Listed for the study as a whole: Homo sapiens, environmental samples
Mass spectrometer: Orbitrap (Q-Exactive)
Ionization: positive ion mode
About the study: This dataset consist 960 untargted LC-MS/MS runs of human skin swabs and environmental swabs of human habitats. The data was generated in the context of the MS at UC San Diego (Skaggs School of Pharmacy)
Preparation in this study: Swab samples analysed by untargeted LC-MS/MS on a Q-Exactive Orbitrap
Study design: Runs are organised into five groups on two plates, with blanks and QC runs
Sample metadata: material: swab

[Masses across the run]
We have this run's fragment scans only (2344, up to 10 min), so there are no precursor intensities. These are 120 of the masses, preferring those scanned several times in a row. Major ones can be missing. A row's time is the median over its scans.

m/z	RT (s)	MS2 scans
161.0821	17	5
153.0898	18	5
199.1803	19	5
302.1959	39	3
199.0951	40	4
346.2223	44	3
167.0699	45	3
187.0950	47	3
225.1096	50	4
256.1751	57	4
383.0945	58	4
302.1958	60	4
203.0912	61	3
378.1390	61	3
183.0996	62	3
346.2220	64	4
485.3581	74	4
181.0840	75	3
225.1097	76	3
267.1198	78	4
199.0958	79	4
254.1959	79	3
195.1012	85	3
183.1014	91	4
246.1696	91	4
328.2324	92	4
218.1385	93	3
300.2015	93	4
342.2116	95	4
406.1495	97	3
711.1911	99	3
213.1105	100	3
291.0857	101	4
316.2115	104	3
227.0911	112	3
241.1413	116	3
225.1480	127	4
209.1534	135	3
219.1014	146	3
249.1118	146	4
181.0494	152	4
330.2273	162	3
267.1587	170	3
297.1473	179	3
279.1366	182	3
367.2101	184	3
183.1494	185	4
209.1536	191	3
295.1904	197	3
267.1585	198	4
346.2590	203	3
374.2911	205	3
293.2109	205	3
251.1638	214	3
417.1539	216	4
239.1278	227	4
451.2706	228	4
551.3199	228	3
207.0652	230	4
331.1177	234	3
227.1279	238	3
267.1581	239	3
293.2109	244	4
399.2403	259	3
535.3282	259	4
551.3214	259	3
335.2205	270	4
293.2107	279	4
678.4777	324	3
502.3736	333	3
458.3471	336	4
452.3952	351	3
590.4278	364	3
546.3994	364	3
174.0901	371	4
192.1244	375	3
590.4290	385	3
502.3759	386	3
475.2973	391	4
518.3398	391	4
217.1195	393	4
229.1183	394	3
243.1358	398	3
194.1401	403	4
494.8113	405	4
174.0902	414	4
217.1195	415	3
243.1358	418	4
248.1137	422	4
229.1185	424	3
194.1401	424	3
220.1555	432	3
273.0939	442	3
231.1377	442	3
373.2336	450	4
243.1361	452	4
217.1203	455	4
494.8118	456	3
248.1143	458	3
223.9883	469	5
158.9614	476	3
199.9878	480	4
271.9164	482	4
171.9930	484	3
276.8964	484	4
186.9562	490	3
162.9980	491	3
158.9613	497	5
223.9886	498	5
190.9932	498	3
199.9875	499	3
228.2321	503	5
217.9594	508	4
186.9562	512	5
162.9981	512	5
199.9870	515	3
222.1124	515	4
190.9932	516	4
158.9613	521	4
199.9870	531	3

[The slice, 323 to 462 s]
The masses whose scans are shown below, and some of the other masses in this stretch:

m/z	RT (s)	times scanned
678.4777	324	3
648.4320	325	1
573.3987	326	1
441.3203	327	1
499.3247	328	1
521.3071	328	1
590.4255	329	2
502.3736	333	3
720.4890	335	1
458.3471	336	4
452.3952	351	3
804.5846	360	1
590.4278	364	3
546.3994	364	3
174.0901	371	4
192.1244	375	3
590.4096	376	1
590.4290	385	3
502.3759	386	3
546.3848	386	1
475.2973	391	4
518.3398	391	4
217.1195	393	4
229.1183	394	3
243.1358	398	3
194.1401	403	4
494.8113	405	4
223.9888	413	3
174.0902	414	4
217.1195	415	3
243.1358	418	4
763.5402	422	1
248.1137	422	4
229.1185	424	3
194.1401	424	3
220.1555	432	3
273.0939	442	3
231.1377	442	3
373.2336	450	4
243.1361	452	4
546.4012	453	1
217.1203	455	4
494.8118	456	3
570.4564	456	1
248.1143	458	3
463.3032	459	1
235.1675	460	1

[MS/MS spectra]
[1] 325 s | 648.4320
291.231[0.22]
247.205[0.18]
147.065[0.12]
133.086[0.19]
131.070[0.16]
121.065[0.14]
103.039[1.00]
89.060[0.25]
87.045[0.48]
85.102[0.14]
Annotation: Level 3: related to the [M+NH4]+ ion of Nonoxynol-9, CCCCCCCCCc1ccc(OCCOCCOCCOCCOCCOCCOCCOCCOCCO)cc1, with +O -H2 (+13.9793 Da). That gives C33H58O11 ([M+NH4]+). The link is tentative.

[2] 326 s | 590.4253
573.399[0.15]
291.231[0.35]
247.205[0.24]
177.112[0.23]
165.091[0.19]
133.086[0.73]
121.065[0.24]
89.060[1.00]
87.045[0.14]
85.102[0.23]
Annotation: Mass differences fit NH3 to 573.399. Fragments: 291.231 C19H31O2+, 247.205 C17H27O+, 121.065 C8H9O+, 85.102 C6H13+. Tentatively CCCCCCCCCc1ccc(OCCOCCOCCOCCOCCOCCOCCOCCO)cc1 or a related isomer (C31H56O9, [M+NH4]+). Likely class: Phenol ethers.
Chance of each structure for C31H56O9 [M+NH4]+: CCCCCCCCCc1ccc(OCCOCCOCCOCCOCCOCCOCCOCCO)cc1, p=0.30 | CCCCCCC(C)(C)c1ccc(OCCOCCOCCOCCOCCOCCOCCOCCO)cc1, p=0.20 | not listed, p=0.50

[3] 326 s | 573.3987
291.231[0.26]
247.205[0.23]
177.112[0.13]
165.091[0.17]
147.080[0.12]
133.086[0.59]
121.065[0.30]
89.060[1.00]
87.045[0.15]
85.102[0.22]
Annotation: Comes out with scan 2, and together they fit one molecule, C31H56O9, as [M+NH4]+ there and [M+H]+ here. So this ion is probably C31H57O9+.

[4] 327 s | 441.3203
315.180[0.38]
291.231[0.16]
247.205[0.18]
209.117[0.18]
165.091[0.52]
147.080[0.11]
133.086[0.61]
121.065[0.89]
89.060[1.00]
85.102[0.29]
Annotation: The ion is C25H45O6+. Likely class: Benzene and substituted derivatives. May be an in-source fragment.

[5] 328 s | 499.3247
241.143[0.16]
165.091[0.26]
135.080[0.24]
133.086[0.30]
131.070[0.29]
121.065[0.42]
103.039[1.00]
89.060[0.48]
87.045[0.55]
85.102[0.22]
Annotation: [M+H]+ of C27H46O8; best candidate, uncertain: CCCCCCCCCc1ccc(OCCOCCOCCOCCOCCOCC(=O)O)cc1.
Chance of each structure for C27H46O8 [M+H]+: CCCCCCCCCc1ccc(OCCOCCOCCOCCOCCOCC(=O)O)cc1, p=0.57 | not listed, p=0.43

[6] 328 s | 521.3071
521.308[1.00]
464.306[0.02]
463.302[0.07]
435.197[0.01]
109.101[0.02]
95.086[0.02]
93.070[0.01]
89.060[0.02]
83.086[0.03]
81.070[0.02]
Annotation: Elutes with scan 5, and the two masses fit one molecule, C27H46O8, as [M+H]+ there and [M+Na]+ here. From this scan alone: Small ions: 109.101 C8H13+, 95.086 C7H11+, 89.060 C4H9O2+, 83.086 C6H11+, 81.070 C6H9+. Ranked ion formulas (unconfirmed): C27H46NaO8+ 0.10. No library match.

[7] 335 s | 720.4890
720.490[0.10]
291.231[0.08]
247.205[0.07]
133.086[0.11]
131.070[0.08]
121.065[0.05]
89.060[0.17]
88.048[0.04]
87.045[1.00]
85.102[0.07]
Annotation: Fragment formulas: 133.086 C6H13O3+, 131.070 C6H11O3+, 89.060 C4H9O2+, 87.045 C4H7O2+. Likely formula C37H66O12 ([M+NH4]+, ion C37H70NO12+). Likely class: Phenol ethers.
Chance of each structure for C37H66O12 [M+NH4]+: CCCCCCCCCc1ccc(OCCOCCOCCOCCOCCOCCOCCOCCOCCOCCOC(C)=O)cc1, p=0.47 | not listed, p=0.53

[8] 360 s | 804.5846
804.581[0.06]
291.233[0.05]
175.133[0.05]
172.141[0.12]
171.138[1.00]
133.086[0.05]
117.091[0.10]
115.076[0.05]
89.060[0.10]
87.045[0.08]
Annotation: Small ions: 171.138 C10H19O2+, 117.091 C6H13O2+, 115.076 C6H11O2+, 89.060 C4H9O2+, 87.045 C4H7O2+. No formula scored well. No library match.

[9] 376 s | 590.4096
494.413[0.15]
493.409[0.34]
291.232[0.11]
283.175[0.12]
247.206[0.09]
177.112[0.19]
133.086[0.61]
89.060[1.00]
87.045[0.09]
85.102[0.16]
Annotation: Small ions: 133.086 C6H13O3+, 89.060 C4H9O2+, 87.045 C4H7O2+, 85.102 C6H13+. No formula scored well. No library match.

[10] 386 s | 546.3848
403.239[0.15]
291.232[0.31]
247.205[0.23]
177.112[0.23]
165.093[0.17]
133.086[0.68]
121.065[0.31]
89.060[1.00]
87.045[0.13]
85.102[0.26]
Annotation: Small ions: 133.086 C6H13O3+, 121.065 C8H9O+, 89.060 C4H9O2+, 85.102 C6H13+. No formula scored well. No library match.

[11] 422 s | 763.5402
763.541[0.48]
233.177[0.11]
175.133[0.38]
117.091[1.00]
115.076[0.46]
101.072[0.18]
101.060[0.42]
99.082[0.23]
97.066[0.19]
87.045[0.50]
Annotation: Small ions: 117.091 C6H13O2+, 115.076 C6H11O2+, 101.060 C5H9O2+, 87.045 C4H7O2+. No formula scored well. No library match.

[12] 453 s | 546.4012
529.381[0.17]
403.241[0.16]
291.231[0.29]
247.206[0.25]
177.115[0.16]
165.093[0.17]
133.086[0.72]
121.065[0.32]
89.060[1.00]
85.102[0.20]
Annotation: Tentatively CCCCCCCCCc1ccc(OCCOCCOCCOCCOCCOCCOCCO)cc1 or a related isomer (C29H52O8, [M+NH4]+). Likely class: Benzene and substituted derivatives.
Chance of each structure for C29H52O8 [M+NH4]+: CCCCCCCCCc1ccc(OCCOCCOCCOCCOCCOCCOCCO)cc1, p=0.22 | CCCCCCC(C)(C)c1ccc(OCCOCCOCCOCCOCCOCCOCCO)cc1, p=0.18 | not listed, p=0.60

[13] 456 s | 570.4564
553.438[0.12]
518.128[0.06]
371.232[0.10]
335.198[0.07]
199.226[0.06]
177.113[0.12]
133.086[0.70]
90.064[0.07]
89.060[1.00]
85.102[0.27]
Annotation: Tentative composition C29H64NO9+. This spectrum alone may not be enough to confirm it.

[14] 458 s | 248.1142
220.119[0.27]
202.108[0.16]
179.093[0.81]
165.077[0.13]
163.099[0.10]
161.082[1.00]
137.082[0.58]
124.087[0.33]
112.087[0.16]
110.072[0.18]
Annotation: Fragments: 179.093 C8H11N4O+, 161.082 C8H9N4+. C11H14N5O2+ fits the precursor's mass; [M+H]+ of C11H13N5O2. Structure not assigned.

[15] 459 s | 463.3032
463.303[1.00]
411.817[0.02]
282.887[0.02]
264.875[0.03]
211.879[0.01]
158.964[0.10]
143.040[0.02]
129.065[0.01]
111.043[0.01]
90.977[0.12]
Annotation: Tentative composition C25H44NaO6+. This ion alone may not settle the call.

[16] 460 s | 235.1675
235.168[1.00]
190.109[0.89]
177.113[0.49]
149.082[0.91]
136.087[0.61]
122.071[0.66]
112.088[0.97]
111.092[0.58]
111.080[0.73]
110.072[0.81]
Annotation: The ion is C11H19N6+. This ion alone may not settle the call.

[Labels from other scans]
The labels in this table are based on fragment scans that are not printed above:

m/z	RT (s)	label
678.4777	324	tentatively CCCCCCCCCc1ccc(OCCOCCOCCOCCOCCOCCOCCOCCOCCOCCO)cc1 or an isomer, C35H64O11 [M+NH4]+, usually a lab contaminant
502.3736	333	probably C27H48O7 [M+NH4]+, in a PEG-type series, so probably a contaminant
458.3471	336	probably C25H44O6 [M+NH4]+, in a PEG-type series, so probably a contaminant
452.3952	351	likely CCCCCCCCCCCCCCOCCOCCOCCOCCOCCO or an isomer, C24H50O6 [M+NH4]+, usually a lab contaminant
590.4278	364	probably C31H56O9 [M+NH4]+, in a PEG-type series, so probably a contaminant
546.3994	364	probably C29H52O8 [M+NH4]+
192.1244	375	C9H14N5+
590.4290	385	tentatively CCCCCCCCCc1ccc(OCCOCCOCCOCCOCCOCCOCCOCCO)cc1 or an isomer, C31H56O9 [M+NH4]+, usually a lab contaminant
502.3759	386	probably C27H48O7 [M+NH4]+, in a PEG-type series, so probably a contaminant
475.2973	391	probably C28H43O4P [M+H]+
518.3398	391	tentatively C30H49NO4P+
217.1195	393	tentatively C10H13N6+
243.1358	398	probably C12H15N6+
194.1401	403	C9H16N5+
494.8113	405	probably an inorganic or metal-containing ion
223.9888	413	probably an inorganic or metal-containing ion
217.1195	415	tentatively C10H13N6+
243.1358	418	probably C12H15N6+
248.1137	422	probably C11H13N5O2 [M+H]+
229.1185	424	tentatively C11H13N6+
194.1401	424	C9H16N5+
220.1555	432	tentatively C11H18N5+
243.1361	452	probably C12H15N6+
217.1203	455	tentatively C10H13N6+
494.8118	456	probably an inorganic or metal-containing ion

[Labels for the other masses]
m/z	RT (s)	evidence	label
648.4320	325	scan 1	probably C33H58O11 [M+NH4]+, in a PEG-type series, so probably a contaminant
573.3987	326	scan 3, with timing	probably [M+H]+ of the molecule that gives 590.4255 (tentatively CCCCCCCCCc1ccc(OCCOCCOCCOCCOCCOCCOCCOCCO)cc1 or an isomer), usually a lab contaminant
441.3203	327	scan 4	C25H45O6+, in a PEG-type series, so probably a contaminant
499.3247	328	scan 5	tentatively CCCCCCCCCc1ccc(OCCOCCOCCOCCOCCOCC(=O)O)cc1, C27H46O8 [M+H]+, usually a lab contaminant
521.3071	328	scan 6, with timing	probably [M+Na]+ of the molecule that gives 499.3247 (tentatively CCCCCCCCCc1ccc(OCCOCCOCCOCCOCCOCC(=O)O)cc1), usually a lab contaminant
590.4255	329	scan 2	tentatively CCCCCCCCCc1ccc(OCCOCCOCCOCCOCCOCCOCCOCCO)cc1 or an isomer, C31H56O9 [M+NH4]+, usually a lab contaminant
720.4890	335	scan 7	probably C37H66O12 [M+NH4]+
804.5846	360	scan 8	unknown
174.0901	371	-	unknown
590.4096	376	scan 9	unknown
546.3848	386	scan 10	unknown
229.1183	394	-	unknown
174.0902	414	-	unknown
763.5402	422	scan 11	unknown
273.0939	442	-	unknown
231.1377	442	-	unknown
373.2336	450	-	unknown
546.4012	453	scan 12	tentatively CCCCCCCCCc1ccc(OCCOCCOCCOCCOCCOCCOCCO)cc1 or an isomer, C29H52O8 [M+NH4]+, usually a lab contaminant
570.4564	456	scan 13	tentatively C29H64NO9+
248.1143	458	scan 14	probably C11H13N5O2 [M+H]+
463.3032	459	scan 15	tentatively C25H44NaO6+
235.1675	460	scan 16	probably C11H19N6+

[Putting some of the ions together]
- At 328 s, 2 masses probably come from one molecule, tentatively CCCCCCCCCc1ccc(OCCOCCOCCOCCOCCOCC(=O)O)cc1 (C27H46O8), usually a lab contaminant: 499.3247 [M+H]+ and 521.3071 [M+Na]+.
- At 329 s, 2 masses probably come from one molecule, tentatively CCCCCCCCCc1ccc(OCCOCCOCCOCCOCCOCCOCCOCCO)cc1 or an isomer (C31H56O9), usually a lab contaminant: 590.4255 [M+NH4]+ and 573.3987 [M+H]+.